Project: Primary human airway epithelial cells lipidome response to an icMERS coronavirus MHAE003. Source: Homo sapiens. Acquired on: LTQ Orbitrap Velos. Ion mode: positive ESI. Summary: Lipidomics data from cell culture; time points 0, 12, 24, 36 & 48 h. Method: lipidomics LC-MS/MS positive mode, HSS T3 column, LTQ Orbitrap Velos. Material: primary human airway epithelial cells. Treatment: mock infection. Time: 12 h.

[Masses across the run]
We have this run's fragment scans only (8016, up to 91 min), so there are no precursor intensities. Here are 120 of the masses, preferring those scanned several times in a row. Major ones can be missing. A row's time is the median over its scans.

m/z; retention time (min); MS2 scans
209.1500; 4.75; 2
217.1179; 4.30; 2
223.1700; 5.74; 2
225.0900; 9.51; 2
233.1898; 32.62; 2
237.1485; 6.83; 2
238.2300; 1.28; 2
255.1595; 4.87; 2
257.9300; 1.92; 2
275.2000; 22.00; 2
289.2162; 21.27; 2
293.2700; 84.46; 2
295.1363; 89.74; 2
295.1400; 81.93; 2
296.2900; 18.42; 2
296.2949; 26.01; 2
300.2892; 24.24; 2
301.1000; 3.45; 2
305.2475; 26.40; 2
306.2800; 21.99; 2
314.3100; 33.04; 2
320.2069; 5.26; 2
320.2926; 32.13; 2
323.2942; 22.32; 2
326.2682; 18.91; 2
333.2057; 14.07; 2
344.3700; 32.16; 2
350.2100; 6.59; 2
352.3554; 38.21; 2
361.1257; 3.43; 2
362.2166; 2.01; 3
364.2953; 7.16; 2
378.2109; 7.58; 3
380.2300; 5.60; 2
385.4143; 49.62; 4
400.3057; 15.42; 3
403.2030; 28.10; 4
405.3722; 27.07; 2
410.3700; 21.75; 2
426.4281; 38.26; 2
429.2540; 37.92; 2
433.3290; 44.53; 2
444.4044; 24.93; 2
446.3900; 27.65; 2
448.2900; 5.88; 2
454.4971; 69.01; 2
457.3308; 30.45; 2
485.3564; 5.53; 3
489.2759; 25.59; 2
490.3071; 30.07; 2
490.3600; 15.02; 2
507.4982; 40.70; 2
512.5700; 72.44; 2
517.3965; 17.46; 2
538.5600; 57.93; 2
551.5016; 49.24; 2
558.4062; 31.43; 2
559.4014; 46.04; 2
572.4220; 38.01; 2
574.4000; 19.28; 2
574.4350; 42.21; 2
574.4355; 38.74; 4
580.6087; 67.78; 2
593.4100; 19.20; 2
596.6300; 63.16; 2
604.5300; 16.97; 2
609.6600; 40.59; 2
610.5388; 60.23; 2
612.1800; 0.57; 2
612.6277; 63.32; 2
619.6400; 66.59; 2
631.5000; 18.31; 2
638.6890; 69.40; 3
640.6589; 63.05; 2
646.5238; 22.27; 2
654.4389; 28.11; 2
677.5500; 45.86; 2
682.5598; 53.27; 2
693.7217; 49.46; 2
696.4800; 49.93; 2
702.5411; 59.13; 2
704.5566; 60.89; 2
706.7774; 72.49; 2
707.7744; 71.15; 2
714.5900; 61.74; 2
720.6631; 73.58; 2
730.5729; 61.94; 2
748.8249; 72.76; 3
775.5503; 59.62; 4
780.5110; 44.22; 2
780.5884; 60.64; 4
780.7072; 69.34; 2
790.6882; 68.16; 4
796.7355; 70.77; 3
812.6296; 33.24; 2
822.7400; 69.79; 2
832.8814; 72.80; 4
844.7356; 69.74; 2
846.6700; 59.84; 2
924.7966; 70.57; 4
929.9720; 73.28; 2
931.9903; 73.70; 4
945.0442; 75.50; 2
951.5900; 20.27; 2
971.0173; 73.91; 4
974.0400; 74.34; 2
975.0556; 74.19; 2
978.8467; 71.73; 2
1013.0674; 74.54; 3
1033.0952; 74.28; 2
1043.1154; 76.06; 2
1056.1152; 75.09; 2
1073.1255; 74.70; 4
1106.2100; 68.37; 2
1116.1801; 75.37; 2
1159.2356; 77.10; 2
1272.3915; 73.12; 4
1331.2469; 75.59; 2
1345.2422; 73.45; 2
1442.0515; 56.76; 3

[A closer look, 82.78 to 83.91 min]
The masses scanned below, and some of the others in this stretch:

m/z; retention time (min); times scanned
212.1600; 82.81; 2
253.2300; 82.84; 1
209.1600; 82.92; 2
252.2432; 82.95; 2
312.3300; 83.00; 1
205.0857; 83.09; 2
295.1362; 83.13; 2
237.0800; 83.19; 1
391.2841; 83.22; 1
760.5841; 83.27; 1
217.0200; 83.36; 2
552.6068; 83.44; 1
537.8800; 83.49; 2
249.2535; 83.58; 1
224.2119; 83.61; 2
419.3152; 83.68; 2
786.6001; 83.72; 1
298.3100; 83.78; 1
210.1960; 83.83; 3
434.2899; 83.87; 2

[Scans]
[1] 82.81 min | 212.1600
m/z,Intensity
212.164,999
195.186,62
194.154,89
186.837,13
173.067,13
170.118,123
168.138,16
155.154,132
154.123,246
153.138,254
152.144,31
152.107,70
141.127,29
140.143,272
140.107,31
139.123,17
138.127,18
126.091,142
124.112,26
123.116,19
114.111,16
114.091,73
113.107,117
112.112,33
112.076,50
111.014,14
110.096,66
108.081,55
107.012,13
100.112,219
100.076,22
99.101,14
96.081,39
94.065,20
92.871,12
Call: No confident formula. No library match.

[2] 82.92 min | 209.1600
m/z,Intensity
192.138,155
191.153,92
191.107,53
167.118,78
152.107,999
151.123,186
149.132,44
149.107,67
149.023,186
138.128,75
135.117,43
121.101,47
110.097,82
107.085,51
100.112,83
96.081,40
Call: No confident formula. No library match.

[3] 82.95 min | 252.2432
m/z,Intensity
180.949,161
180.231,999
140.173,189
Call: Ion formula C15H30N3+; adduct and structure open. A better scan would help confirm this. Some main peaks are unassigned, so the spectrum may be mixed.

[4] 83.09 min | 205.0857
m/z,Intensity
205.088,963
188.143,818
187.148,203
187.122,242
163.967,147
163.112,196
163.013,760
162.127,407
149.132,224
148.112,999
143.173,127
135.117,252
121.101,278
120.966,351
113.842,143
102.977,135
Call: No confident formula. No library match.

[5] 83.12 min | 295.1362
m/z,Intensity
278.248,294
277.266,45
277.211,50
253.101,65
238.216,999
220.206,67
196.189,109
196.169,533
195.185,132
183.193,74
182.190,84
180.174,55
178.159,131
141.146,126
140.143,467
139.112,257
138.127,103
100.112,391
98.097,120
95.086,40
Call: Small ions: 100.112 C6H14N+, 98.097 C6H12N+. No confident formula. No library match.

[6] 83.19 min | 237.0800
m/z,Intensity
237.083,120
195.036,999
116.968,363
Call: Reads as inorganic or metal-containing ion.

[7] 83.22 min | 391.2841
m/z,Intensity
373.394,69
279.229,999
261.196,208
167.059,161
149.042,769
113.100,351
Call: Tentative composition C24H39O4+. Some main peaks are unassigned, so the spectrum may be mixed.

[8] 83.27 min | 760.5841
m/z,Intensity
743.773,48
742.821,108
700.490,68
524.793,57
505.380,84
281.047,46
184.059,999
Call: Tentative composition C42H83NO8P+.

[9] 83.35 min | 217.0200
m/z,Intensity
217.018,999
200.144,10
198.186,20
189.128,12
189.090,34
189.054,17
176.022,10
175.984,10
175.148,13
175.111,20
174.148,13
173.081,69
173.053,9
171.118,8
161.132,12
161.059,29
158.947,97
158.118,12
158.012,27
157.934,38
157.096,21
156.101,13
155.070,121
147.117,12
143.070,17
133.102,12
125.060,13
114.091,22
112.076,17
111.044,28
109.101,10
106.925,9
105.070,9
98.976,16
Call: No confident formula. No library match.

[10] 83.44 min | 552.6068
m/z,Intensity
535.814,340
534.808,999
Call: Tentative composition C37H78NO+.

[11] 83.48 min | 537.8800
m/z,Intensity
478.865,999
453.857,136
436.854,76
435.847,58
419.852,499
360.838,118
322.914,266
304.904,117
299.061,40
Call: Reads as inorganic or metal-containing ion.

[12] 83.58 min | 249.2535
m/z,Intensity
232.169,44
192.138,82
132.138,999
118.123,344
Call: Small ions: 132.138 C7H18NO+, 118.123 C6H16NO+. No confident formula. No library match.

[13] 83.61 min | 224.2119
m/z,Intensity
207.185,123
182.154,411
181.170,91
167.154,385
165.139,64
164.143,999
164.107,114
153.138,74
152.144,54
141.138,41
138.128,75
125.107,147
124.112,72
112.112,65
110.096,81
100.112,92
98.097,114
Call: Likely formula C13H25N3 ([M+H]+, ion C13H26N3+).
Ranked candidates for C13H25N3 [M+H]+:
CC(C)C1N2CC3(C)CN1CC(C)(C2)C3N (0.11)
none of these (0.89)
Peaks:
98.097: C6H12N+ loss of C7H14N2
100.112: C6H14N+ loss of C7H12N2
110.096: C7H12N+ loss of C6H14N2
112.112: C7H14N+ loss of C6H12N2
124.112: C8H14N+ loss of C5H12N2
125.107: C7H13N2+ loss of C6H13N
138.128: C9H16N+ loss of C4H10N2
141.138: C8H17N2+ loss of C5H9N
152.144: C10H18N+ loss of C3H8N2
153.138: C9H17N2+ loss of C4H9N
164.143: C11H18N+ loss of C2H8N2
165.139: C10H17N2+ loss of C3H9N
167.154: C10H19N2+ loss of C3H7N
181.170: C11H21N2+ loss of C2H5N
207.185: C13H23N2+ loss of NH3

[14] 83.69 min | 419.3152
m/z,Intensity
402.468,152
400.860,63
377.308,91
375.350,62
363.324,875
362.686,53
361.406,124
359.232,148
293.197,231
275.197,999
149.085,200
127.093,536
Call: Tentative composition C26H43O4+. Some main peaks are unassigned, so the spectrum may be mixed.

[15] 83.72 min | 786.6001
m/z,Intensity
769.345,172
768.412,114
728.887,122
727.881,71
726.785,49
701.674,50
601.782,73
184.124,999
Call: Tentative composition C44H85NO8P+. Class: Glycerophospholipids.

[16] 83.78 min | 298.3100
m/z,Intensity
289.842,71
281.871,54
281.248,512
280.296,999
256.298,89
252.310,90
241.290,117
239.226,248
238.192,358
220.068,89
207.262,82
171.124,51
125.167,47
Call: Tentative composition C19H40NO+.

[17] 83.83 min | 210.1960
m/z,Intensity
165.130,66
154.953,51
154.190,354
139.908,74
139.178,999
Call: Ion formula C12H24N3+; adduct and structure open. A better scan would help confirm this. Some main peaks are unassigned, so the spectrum may be mixed.

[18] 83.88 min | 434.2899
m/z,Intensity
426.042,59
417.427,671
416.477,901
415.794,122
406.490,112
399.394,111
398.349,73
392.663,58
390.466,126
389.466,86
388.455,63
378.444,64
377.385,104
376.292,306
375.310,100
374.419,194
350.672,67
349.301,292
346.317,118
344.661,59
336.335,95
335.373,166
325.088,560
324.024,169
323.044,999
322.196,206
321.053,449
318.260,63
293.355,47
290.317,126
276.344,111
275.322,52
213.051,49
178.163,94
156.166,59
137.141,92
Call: Tentative composition C25H40NO5+. A better scan would help confirm this. Some main peaks are unassigned, so the spectrum may be mixed.

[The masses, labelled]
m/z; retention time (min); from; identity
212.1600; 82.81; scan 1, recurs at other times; not assigned (perhaps background, or a peak's tail)
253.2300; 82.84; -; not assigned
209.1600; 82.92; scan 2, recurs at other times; not assigned (perhaps background, or a peak's tail)
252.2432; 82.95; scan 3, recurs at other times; probably C15H30N3+ (the spectrum may be mixed) (perhaps background, or a peak's tail)
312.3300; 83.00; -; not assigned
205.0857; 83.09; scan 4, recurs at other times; not assigned (perhaps background, or a peak's tail)
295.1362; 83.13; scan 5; not assigned
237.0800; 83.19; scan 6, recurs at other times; probably an inorganic or metal-containing ion (perhaps background, or a peak's tail)
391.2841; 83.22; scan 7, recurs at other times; tentatively C24H39O4+ (the spectrum may be mixed) (perhaps background, or a peak's tail)
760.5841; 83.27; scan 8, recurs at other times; tentatively C42H83NO8P+ (perhaps background, or a peak's tail)
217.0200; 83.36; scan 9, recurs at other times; not assigned (perhaps background, or a peak's tail)
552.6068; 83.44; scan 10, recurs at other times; tentatively C37H78NO+ (perhaps background, or a peak's tail)
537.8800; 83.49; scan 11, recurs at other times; probably an inorganic or metal-containing ion (perhaps background, or a peak's tail)
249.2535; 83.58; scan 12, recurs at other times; not assigned (perhaps background, or a peak's tail)
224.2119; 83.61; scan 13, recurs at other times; probably C13H25N3 [M+H]+ (perhaps background, or a peak's tail)
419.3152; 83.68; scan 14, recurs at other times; tentatively C26H43O4+ (the spectrum may be mixed) (perhaps background, or a peak's tail)
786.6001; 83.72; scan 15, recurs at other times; tentatively C44H85NO8P+ (perhaps background, or a peak's tail)
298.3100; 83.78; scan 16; tentatively C19H40NO+
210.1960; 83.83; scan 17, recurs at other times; probably C12H24N3+ (the spectrum may be mixed) (perhaps background, or a peak's tail)
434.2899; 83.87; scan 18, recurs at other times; tentatively C25H40NO5+ (the spectrum may be mixed) (perhaps background, or a peak's tail)